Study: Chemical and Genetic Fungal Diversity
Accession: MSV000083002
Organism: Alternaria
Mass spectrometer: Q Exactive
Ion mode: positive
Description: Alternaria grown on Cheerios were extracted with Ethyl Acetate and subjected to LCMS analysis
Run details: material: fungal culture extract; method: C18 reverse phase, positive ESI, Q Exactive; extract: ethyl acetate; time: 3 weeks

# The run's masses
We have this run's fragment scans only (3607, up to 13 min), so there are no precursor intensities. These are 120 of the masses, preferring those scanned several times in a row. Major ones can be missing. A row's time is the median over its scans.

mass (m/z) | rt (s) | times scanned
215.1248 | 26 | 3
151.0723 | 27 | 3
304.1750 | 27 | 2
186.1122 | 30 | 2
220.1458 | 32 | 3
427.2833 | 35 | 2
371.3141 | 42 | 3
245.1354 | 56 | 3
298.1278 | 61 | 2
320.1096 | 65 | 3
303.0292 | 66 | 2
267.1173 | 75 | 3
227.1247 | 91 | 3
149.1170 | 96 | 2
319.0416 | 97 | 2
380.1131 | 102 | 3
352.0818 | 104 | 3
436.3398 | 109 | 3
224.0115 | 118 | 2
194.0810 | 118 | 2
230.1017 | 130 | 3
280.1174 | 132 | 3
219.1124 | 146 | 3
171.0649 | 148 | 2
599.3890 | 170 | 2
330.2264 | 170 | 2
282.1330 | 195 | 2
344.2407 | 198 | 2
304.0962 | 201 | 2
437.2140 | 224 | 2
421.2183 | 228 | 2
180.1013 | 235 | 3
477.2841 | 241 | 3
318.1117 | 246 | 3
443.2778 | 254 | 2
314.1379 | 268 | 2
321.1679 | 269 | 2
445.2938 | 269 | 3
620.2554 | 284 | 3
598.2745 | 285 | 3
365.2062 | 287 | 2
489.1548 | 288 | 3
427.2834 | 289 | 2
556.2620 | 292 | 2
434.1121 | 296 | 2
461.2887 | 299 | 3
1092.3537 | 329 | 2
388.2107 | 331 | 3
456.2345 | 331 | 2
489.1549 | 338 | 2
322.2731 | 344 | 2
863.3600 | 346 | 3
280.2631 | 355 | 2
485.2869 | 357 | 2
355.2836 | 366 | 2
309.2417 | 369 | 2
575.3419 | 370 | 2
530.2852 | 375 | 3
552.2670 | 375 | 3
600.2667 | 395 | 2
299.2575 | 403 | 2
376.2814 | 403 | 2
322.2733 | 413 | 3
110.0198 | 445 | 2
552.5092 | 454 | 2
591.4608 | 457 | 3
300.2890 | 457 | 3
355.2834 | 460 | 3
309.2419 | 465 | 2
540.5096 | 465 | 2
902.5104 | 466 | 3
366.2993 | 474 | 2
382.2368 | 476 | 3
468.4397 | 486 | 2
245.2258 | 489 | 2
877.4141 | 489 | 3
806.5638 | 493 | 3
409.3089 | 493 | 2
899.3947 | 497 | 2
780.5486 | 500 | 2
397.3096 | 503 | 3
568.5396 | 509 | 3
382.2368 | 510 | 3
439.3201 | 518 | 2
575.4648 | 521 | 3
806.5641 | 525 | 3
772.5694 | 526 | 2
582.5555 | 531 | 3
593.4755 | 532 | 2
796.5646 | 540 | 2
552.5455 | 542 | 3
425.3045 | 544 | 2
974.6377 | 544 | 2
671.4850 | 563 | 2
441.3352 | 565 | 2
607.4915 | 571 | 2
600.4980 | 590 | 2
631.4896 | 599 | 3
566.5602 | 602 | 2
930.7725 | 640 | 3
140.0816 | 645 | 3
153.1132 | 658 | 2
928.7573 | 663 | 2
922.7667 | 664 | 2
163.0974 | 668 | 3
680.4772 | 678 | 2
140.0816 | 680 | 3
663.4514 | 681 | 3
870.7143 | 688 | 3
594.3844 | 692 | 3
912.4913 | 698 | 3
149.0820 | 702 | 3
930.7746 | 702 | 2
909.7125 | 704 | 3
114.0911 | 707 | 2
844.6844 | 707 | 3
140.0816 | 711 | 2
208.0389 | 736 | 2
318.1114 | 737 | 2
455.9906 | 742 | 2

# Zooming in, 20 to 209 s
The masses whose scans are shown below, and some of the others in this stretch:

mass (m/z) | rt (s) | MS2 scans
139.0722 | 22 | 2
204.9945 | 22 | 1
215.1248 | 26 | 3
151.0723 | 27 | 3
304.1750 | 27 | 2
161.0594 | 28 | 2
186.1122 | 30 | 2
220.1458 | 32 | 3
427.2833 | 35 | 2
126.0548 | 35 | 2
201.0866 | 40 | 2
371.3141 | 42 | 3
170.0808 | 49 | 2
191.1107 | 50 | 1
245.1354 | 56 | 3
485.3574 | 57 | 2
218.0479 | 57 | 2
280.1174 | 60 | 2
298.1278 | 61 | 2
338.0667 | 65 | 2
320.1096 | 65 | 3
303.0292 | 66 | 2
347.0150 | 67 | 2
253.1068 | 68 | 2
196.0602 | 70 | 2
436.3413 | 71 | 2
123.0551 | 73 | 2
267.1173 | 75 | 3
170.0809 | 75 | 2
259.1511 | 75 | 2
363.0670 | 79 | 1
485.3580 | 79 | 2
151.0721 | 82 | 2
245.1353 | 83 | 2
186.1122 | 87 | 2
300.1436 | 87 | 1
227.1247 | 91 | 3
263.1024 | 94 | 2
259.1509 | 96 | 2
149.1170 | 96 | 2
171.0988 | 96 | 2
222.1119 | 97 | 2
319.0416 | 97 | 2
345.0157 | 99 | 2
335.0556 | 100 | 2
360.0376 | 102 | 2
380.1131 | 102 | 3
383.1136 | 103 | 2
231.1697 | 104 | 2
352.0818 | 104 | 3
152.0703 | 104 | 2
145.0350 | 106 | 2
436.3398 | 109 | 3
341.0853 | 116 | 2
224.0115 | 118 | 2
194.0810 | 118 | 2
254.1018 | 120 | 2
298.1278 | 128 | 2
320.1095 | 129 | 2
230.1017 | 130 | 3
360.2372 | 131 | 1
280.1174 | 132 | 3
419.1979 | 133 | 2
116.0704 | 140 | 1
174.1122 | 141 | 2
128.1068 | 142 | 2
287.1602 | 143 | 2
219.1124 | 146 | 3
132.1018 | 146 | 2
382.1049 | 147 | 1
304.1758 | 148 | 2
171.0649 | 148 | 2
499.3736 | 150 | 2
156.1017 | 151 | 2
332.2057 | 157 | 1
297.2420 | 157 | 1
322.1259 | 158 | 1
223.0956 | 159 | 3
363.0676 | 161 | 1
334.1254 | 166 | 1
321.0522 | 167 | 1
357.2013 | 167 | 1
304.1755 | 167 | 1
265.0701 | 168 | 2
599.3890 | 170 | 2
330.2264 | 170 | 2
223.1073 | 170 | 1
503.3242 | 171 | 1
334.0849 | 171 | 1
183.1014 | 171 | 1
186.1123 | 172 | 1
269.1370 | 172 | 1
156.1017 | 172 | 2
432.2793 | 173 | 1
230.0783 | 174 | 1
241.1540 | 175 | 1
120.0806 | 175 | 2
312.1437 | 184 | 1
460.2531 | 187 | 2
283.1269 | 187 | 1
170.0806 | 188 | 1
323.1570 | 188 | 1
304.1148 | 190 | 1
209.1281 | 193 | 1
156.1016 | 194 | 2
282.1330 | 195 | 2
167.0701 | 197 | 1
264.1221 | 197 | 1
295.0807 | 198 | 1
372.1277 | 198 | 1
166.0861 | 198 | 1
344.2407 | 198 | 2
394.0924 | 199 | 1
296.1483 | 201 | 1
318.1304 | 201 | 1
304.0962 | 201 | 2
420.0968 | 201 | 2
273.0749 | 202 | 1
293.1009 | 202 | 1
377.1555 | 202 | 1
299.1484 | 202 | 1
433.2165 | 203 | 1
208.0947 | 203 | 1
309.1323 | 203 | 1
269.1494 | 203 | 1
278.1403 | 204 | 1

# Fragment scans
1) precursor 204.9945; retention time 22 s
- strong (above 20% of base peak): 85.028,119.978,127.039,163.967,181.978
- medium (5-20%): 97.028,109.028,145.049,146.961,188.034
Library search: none. No confident formula.

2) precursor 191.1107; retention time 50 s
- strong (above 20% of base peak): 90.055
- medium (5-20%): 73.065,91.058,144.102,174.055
The ion is C8H16NO4+. What was isolated is the M+1 isotope of that ion. (p = 0.97)

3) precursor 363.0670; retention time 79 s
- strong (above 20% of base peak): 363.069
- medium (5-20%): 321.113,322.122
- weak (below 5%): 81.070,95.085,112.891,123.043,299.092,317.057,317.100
Ion formula probably C15H16NaO9+. This ion alone may not settle the call.

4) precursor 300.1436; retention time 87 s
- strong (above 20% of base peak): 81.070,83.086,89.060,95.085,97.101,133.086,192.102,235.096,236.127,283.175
Ion formula probably C14H22NO6+. (p = 0.90).
Annotated peaks:
  236.127 C13H18NO3+
  235.096 C13H15O4+
  192.102 C11H14NO2+
  133.086 C6H13O3+
  97.101 C7H13+
  95.085 C7H11+
  89.060 C4H9O2+
  83.086 C6H11+
  81.070 C6H9+

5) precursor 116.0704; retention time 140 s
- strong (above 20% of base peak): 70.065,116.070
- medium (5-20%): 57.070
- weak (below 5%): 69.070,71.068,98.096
Likely formula C5H9NO2 ([M+H]+, ion C5H10NO2+). (p = 0.87).
Possible structures for C5H9NO2 [M+H]+ (probability):
  Proline, O=C(O)C1CCCN1: 45%
  not listed: 55%
Annotated peaks:
  116.070 precursor
  70.065 C4H8N+
  57.070 C4H9+

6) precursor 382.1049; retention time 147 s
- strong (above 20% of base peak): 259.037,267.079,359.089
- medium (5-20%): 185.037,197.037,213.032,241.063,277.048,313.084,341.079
Reads as iron adduct ion (FeC15H24N3O5+). (p = 0.60)

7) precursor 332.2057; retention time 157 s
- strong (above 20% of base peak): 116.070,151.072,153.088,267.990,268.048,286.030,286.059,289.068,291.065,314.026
Ion formula probably C16H30NO6+. This scan alone may not settle the call. Some main peaks are unassigned, so the spectrum may be mixed.

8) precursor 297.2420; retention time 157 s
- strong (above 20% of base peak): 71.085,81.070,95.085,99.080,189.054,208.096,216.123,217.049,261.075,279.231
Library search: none. No confident formula. Neutral losses: H2O to 279.231. By mass alone: 99.080 C6H11O+, 95.085 C7H11+, 81.070 C6H9+, 71.085 C5H11+.

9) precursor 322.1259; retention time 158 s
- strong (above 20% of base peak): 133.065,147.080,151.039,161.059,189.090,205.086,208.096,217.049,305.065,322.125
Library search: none. No confident formula.

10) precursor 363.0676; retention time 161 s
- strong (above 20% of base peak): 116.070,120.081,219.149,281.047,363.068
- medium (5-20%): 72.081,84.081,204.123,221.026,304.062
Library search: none. Formula candidates: C13H19N2O6S2+, score 0.28. By mass alone: 120.081 C8H10N+, 116.070 C5H10NO2+, 84.081 C5H10N+, 72.081 C4H10N+.

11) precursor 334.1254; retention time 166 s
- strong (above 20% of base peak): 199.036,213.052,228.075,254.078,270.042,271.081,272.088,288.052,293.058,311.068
Ion formula probably C15H21NNaO6+. (p = 0.77).
Annotated peaks:
  272.088 C13H15NNaO4+
  228.075 C12H13NaO3+•
  213.052 C11H10NaO3+
  199.036 C10H8NaO3+

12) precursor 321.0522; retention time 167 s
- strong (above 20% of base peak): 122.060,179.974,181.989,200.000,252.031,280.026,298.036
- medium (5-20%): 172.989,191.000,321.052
Reads as iron adduct ion (FeC13H17N2O4+). (p = 0.72)

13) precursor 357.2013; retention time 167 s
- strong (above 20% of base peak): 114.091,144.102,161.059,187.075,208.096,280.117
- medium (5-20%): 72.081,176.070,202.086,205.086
Ion formula probably C17H29N2O6+. (p = 0.58).
Annotated peaks:
  280.117 C14H18NO5+
  208.096 C11H14NO3+
  187.075 C12H11O2+
  176.070 C10H10NO2+
  161.059 C10H9O2+
  144.102 C7H14NO2+
  114.091 C6H12NO+
  72.081 C4H10N+

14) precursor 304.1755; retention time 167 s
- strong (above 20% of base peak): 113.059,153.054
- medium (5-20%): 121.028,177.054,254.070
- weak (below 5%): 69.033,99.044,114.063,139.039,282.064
[M+NH4]+ of C14H22O6; best candidate, uncertain: C=C(C)C(=O)OCCOCCOCCOC(=O)C(=C)C. (p = 0.52).
Possible structures for C14H22O6 [M+NH4]+ (probability):
  C=C(C)C(=O)OCCOCCOCCOC(=O)C(=C)C: 52%
  8-[2-(2-methylprop-2-enoyloxy)ethoxy]-8-oxooctanoic acid, C=C(C)C(=O)OCCOC(=O)CCCCCCC(=O)O: 3%
  C=C(C)C(=O)OC(C)OCCOC(C)OC(=O)C(=C)C: 3%
  not listed: 42%
Annotated peaks:
  153.054 C8H9O3+
  139.039 C7H7O3+
  121.028 C7H5O2+
  113.059 C6H9O2+

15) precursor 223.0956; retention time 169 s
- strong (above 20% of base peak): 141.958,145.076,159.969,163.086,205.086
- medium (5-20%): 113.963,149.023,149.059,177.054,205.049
Likely formula C12H14O4 ([M+H]+, ion C12H15O4+). Some main peaks are unassigned, so the spectrum may be mixed.

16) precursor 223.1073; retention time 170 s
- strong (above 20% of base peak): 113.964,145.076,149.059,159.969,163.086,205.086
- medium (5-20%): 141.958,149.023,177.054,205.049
Likely formula C11H14N2O3 ([M+H]+, ion C11H15N2O3+). (p = 0.75).
Annotated peaks:
  177.054 C10H9O3+
  163.086 C9H11N2O+
  149.059 C9H9O2+
  149.023 C8H5O3+
  145.076 C9H9N2+

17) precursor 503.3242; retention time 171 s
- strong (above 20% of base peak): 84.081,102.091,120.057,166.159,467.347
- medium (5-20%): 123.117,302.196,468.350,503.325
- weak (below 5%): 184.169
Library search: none. No confident formula. Neutral losses: HCl to 467.347. By mass alone: 166.159 C11H20N+, 123.117 C9H15+, 102.091 C5H12NO+, 84.081 C5H10N+.

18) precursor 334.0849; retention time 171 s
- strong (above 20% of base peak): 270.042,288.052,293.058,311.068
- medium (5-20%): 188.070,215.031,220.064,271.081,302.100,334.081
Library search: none. No confident formula.

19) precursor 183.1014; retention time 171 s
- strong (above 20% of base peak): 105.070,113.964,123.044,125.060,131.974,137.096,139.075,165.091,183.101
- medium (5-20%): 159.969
The ion is C10H15O3+. (p = 1.00).
Annotated peaks:
  183.101 precursor
  165.091 C10H13O2+
  139.075 C8H11O2+
  137.096 C9H13O+
  125.060 C7H9O2+
  123.044 C7H7O2+
  105.070 C8H9+

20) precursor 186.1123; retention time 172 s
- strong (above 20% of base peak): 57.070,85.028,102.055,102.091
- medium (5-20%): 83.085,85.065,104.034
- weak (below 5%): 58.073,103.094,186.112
Likely formula C9H15NO3 ([M+H]+, ion C9H16NO3+). (p = 0.80).
Possible structures for C9H15NO3 [M+H]+ (probability):
  CC(=O)CC(=O)NC(=O)CC(C)C (in silico): 7%
  2-methyl-N-(3-oxobutanoyl)butanamide, CCC(C)C(=O)NC(=O)CC(C)=O: 6%
  N-(3-oxobutanoyl)pentanamide, CCCCC(=O)NC(=O)CC(C)=O: 4%
  not listed: 83%
Annotated peaks:
  186.112 precursor
  104.034 C3H6NO3+
  102.091 C5H12NO+
  102.055 C4H8NO2+
  85.065 C5H9O+
  85.028 C4H5O2+
  83.085 C6H11+
  57.070 C4H9+

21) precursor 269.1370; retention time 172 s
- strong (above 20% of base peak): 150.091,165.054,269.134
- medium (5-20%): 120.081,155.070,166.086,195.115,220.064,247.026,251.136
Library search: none. No confident formula. By mass alone: 155.070 C8H11O3+, 150.091 C9H12NO+, 120.081 C8H10N+.

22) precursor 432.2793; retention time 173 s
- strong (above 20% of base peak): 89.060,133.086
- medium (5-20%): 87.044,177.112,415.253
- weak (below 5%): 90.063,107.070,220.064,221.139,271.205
Likely Nonaethylene glycol, OCCOCCOCCOCCOCCOCCOCCOCCOCCO (C18H38O10, [M+NH4]+). (p = 0.88).
Possible structures for C18H38O10 [M+NH4]+ (probability):
  Nonaethylene glycol, OCCOCCOCCOCCOCCOCCOCCOCCOCCO: 88%
  not listed: 12%
Annotated peaks:
  415.253 C18H39O10+
  177.112 C8H17O4+ from *CCOCCOCCOCCO
  133.086 C6H13O3+ from *CCOCCOCCO
  89.060 C4H9O2+ from *CCOCCO
  87.044 C4H7O2+

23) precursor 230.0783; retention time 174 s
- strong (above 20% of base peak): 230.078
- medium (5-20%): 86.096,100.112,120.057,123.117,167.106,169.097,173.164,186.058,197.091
The ion is C11H13NNaO3+. This ion alone may not settle the call.

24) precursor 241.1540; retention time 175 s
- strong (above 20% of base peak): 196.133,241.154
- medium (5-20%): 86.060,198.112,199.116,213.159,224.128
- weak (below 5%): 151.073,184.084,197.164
Ion formula probably C12H21N2O3+. (p = 0.77).
Annotated peaks:
  241.154 precursor
  224.128 C12H18NO3+
  213.159 C11H21N2O2+
  198.112 C10H16NO3+
  197.164 C11H21N2O+
  196.133 C11H18NO2+
  184.084 C8H12N2O3+•
  86.060 C4H8NO+

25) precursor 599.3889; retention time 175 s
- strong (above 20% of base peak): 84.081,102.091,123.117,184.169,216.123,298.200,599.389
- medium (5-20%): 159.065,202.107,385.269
Ion formula probably C31H55N2O9+. (p = 0.67).
Annotated peaks:
  599.389 precursor
  385.269 C20H37N2O5+
  298.200 C16H28NO4+
  216.123 C10H18NO4+
  202.107 C9H16NO4+
  184.169 C11H22NO+
  159.065 C7H11O4+
  123.117 C9H15+
  102.091 C5H12NO+
  84.081 C5H10N+

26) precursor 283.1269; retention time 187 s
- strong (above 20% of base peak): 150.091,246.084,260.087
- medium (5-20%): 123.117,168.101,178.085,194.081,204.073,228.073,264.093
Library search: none. No confident formula. By mass alone: 150.091 C9H12NO+, 123.117 C9H15+.

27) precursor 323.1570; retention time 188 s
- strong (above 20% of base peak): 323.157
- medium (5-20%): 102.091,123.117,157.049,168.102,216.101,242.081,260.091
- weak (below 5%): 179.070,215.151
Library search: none. No confident formula. By mass alone: 157.049 C7H9O4+, 123.117 C9H15+, 102.091 C5H12NO+.

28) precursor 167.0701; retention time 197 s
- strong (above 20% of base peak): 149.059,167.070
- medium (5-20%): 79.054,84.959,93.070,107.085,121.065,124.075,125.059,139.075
The ion is C9H11O3+. (p = 1.00).
Annotated peaks:
  167.070 precursor
  149.059 C9H9O2+
  139.075 C8H11O2+
  125.059 C7H9O2+
  121.065 C8H9O+
  93.070 C7H9+
  79.054 C6H7+

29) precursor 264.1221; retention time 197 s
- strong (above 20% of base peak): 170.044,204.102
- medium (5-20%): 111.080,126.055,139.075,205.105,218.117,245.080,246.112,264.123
The ion is C14H18NO4+. (p = 1.00).
Annotated peaks:
  264.123 precursor
  246.112 C14H16NO3+
  218.117 C13H16NO2+
  204.102 C12H14NO2+
  170.044 C7H8NO4+
  139.075 C8H11O2+
  126.055 C6H8NO2+
  111.080 C7H11O+

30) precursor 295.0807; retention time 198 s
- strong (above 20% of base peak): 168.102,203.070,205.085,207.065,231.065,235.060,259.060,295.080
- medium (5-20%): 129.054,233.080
The ion is C14H15O7+. (p = 0.99).
Annotated peaks:
  295.080 precursor
  259.060 C14H11O5+
  235.060 C12H11O5+
  233.080 C13H13O4+
  231.065 C13H11O4+
  207.065 C11H11O4+
  205.085 C12H13O3+
  203.070 C12H11O3+
  129.054 C6H9O3+

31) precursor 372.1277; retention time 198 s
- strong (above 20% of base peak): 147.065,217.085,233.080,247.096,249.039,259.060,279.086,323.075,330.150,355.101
The ion is C16H22NO9+. (p = 0.99).
Annotated peaks:
  355.101 C16H19O9+
  323.075 C15H15O8+
  279.086 C14H15O6+
  259.060 C14H11O5+
  247.096 C14H15O4+
  233.080 C13H13O4+
  217.085 C13H13O3+
  147.065 C6H11O4+

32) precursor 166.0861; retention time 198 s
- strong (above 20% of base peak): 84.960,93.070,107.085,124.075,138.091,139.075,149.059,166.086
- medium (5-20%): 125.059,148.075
The ion is C9H12NO2+. (p = 0.98).
Annotated peaks:
  166.086 precursor
  149.059 C9H9O2+
  148.075 C9H10NO+
  139.075 C8H11O2+
  138.091 C8H12NO+
  125.059 C7H9O2+
  124.075 C7H10NO+
  107.085 C8H11+
  93.070 C7H9+

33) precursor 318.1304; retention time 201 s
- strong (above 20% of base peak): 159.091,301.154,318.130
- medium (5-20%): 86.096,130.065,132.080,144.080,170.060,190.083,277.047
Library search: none. No confident formula. By mass alone: 159.091 C10H11N2+, 144.080 C10H10N+, 132.080 C9H10N+, 130.065 C9H8N+, 86.096 C5H12N+.

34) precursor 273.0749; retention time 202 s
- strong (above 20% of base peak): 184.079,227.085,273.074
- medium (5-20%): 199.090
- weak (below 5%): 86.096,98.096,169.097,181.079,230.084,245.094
The ion is C15H13O5+. This scan alone may not settle the call.

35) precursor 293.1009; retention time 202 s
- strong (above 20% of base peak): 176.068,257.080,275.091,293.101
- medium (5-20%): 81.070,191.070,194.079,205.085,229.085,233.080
Likely Altenuene, COc1cc(O)c2c(c1)C1=CC(O)C(O)CC1(C)OC2=O (C15H16O6, [M+H]+). (p = 0.73).
Possible structures for C15H16O6 [M+H]+ (probability):
  Altenuene, COc1cc(O)c2c(c1)C1=CC(O)C(O)CC1(C)OC2=O: 73%
  not listed: 27%
Annotated peaks:
  293.101 precursor
  275.091 C15H15O5+
  257.080 C15H13O4+
  233.080 C13H13O4+
  229.085 C14H13O3+
  205.085 C12H13O3+
  191.070 C11H11O3+
  81.070 C6H9+

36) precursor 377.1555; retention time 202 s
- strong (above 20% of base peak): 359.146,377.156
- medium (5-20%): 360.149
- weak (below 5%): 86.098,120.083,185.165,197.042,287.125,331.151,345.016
Likely formula C18H26O7 ([M+Na]+, ion C18H26NaO7+). (p = 0.79).
Annotated peaks:
  377.156 precursor
  359.146 C18H24NaO6+
  331.151 C17H24NaO5+
  287.125 C15H20NaO4+

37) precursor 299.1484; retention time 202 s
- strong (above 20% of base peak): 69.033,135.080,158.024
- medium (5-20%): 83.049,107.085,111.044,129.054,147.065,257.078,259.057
Likely formula C15H22O6 ([M+H]+, ion C15H23O6+). (p = 0.81).
Possible structures for C15H22O6 [M+H]+ (probability):
  Cc1ccc(C2OC(CO)C(O)C(C(O)CO)O2)cc1C: 20%
  Cc1ccc(C2OCC(O)C(C(O)C(O)CO)O2)cc1C: 5%
  not listed: 75%
Annotated peaks:
  147.065 C6H11O4+
  135.080 C9H11O+
  129.054 C6H9O3+
  111.044 C6H7O2+
  107.085 C8H11+
  83.049 C5H7O+
  69.033 C4H5O+

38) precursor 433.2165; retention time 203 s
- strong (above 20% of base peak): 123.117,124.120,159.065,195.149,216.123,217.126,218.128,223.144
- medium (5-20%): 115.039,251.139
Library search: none. No confident formula. By mass alone: 159.065 C7H11O4+, 123.117 C9H15+, 115.039 C5H7O3+.

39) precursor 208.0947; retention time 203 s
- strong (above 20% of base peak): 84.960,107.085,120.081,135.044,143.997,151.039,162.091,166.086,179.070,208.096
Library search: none. No confident formula. By mass alone: 120.081 C8H10N+, 107.085 C8H11+.

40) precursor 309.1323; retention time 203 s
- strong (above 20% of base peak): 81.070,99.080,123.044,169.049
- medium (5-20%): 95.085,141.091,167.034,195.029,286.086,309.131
[M+H]+ of C16H20O6; best candidate, uncertain: 11-Hydroxycurvularin, CC1CCCC(O)CC(=O)c2c(O)cc(O)cc2CC(=O)O1. (p = 0.68).
Possible structures for C16H20O6 [M+H]+ (probability):
  11-Hydroxycurvularin, CC1CCCC(O)CC(=O)c2c(O)cc(O)cc2CC(=O)O1: 68%
  Curvulone C, CC1CCCC(CC(=O)c2c(O)cc(O)cc2CC(=O)O)O1: 9%
  Sumalactone D, CC(O)C1CCCCC(=O)c2c(O)cc(O)cc2CC(=O)O1: 4%
  not listed: 19%
Annotated peaks:
  309.131 precursor
  195.029 C9H7O5+
  169.049 C8H9O4+
  167.034 C8H7O4+
  141.091 C8H13O2+
  123.044 C7H7O2+
  99.080 C6H11O+
  95.085 C7H11+
  81.070 C6H9+

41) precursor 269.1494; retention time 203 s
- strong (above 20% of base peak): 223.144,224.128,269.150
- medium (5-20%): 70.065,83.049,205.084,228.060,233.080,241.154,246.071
Ion formula probably C13H21N2O4+. (p = 0.77).
Annotated peaks:
  269.150 precursor
  241.154 C12H21N2O3+
  224.128 C12H18NO3+
  223.144 C12H19N2O2+
  83.049 C5H7O+
  70.065 C4H8N+

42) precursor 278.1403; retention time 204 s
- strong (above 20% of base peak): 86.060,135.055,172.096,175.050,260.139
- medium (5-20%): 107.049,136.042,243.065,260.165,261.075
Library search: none. No confident formula. By mass alone: 172.096 C8H14NO3+, 107.049 C7H7O+, 86.060 C4H8NO+.

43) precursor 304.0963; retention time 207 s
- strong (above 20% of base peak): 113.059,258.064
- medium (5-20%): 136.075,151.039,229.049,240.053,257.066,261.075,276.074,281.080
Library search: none. No confident formula. By mass alone: 136.075 C8H10NO+, 113.059 C6H9O2+.

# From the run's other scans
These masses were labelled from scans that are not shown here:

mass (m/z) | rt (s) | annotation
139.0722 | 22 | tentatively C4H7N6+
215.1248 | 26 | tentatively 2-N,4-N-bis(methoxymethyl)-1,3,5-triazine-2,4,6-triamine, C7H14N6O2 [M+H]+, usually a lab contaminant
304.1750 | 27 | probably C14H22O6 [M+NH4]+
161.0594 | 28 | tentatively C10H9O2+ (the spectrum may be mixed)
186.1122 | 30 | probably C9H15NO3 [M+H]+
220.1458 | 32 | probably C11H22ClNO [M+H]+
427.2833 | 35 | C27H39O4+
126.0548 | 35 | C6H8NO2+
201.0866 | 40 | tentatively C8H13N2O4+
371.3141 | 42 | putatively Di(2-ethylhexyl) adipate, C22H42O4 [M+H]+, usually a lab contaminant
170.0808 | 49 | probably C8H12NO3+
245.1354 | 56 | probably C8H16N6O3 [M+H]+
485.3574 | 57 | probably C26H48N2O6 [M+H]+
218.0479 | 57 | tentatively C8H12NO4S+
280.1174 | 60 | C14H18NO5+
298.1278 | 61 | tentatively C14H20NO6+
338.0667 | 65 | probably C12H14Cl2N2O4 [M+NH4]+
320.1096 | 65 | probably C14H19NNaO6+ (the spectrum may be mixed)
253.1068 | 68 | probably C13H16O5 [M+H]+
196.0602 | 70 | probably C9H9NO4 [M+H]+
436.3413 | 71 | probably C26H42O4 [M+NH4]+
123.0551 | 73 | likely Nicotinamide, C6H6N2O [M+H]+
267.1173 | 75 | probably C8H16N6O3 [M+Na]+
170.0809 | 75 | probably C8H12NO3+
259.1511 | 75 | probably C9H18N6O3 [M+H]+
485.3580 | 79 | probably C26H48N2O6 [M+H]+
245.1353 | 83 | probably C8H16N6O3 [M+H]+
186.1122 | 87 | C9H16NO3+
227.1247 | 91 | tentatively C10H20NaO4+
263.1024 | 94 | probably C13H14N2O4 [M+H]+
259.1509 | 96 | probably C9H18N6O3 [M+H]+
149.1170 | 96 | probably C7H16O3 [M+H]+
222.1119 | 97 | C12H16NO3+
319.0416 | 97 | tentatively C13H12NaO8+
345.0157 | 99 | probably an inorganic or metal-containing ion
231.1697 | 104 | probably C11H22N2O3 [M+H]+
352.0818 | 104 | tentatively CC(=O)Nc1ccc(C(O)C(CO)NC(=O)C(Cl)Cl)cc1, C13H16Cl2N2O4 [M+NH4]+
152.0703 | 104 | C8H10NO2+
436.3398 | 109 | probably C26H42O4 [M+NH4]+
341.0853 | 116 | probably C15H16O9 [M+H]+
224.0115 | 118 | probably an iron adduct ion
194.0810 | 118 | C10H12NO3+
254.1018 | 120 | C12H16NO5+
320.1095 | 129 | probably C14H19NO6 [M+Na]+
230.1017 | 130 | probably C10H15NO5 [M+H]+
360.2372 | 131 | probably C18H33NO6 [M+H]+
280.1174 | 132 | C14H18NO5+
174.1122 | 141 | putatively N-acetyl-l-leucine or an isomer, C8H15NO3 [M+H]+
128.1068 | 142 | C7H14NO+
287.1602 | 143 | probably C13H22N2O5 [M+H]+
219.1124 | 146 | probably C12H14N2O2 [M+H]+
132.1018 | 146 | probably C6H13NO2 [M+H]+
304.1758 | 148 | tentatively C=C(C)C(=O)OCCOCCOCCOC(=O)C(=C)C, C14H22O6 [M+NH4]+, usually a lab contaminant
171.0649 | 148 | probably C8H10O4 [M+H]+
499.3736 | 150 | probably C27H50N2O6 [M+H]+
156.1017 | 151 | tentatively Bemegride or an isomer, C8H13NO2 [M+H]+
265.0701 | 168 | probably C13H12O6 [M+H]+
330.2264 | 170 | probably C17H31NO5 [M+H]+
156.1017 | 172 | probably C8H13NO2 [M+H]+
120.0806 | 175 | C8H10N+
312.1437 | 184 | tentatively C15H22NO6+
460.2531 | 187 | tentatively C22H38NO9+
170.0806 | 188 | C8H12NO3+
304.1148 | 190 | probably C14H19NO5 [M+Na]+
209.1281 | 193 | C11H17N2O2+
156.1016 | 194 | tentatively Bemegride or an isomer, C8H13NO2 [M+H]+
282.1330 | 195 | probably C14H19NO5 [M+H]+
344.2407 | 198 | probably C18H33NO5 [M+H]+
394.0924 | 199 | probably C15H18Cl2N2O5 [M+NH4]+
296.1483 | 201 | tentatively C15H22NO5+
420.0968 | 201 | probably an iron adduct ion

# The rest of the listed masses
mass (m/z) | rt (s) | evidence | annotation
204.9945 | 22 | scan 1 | unknown
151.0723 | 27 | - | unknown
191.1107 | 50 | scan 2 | perhaps an isotope peak of C8H16NO4+
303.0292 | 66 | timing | probably [M+H-H2O]+ of the molecule that gives 338.0667 (C12H14Cl2N2O4)
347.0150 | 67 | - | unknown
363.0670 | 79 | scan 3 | tentatively C15H16NaO9+
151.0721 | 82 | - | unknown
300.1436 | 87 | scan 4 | tentatively C14H22NO6+
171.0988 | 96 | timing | probably [M+Na]+ of the molecule that gives 149.1170 (C7H16O3)
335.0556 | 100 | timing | probably [M+H]+ of the molecule that gives 352.0818 (tentatively CC(=O)Nc1ccc(C(O)C(CO)NC(=O)C(Cl)Cl)cc1)
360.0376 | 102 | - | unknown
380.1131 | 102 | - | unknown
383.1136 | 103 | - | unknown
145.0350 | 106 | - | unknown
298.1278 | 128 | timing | probably [M+H]+ of the molecule that gives 320.1095 (C14H19NO6)
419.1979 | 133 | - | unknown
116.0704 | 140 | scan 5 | probably C5H9NO2 [M+H]+
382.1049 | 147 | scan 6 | probably an iron adduct ion
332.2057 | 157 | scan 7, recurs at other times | tentatively C16H30NO6+ (the spectrum may be mixed) (perhaps background, or a peak's tail)
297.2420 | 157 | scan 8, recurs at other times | unknown (perhaps background, or a peak's tail)
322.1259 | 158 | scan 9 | unknown
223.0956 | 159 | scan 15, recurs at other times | probably C12H14O4 [M+H]+ (the spectrum may be mixed) (perhaps background, or a peak's tail)
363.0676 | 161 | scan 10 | unknown
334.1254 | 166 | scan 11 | tentatively C15H21NNaO6+
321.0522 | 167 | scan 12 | probably an iron adduct ion
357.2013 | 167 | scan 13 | tentatively C17H29N2O6+
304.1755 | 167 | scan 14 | tentatively C=C(C)C(=O)OCCOCCOCCOC(=O)C(=C)C, C14H22O6 [M+NH4]+, usually a lab contaminant
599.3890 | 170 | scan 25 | tentatively C31H55N2O9+
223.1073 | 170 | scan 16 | probably C11H14N2O3 [M+H]+
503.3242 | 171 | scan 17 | unknown
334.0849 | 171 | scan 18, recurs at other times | unknown (perhaps background, or a peak's tail)
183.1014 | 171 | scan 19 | C10H15O3+
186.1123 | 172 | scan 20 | probably C9H15NO3 [M+H]+
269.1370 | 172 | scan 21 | unknown
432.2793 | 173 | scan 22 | likely Nonaethylene glycol, C18H38O10 [M+NH4]+, usually a lab contaminant
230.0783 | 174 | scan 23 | probably C11H13NNaO3+
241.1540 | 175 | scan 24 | tentatively C12H21N2O3+
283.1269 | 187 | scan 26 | unknown
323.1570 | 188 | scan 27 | unknown
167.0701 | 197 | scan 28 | C9H11O3+
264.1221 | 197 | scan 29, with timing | probably [M+H-H2O]+ of the molecule that gives 282.1330 (C14H19NO5)
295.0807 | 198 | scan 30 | C14H15O7+
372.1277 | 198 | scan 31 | C16H22NO9+
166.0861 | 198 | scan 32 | C9H12NO2+
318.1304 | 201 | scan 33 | unknown
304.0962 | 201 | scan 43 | unknown
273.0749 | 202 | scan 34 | probably C15H13O5+
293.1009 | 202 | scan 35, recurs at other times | likely Altenuene, C15H16O6 [M+H]+ (perhaps background, or a peak's tail)
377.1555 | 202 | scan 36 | probably C18H26O7 [M+Na]+
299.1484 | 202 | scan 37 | probably C15H22O6 [M+H]+
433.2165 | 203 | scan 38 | unknown
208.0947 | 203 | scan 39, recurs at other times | unknown (perhaps background, or a peak's tail)
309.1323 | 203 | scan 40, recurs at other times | tentatively 11-Hydroxycurvularin, C16H20O6 [M+H]+ (perhaps background, or a peak's tail)
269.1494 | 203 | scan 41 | tentatively C13H21N2O4+
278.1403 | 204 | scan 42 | unknown

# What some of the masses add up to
- At 65 s, 2 masses probably come from one molecule, C12H14Cl2N2O4: 338.0667 [M+NH4]+ and 303.0292 [M+H-H2O]+.
- At 96 s, 2 masses probably come from one molecule, C7H16O3: 149.1170 [M+H]+ and 171.0988 [M+Na]+.
- At 104 s, 2 masses probably come from one molecule, tentatively CC(=O)Nc1ccc(C(O)C(CO)NC(=O)C(Cl)Cl)cc1 (C13H16Cl2N2O4): 352.0818 [M+NH4]+ and 335.0556 [M+H]+.
- At 129 s, 2 masses probably come from one molecule, C14H19NO6: 320.1095 [M+Na]+ and 298.1278 [M+H]+.
- At 195 s, 2 masses probably come from one molecule, C14H19NO5: 282.1330 [M+H]+ and 264.1221 [M+H-H2O]+.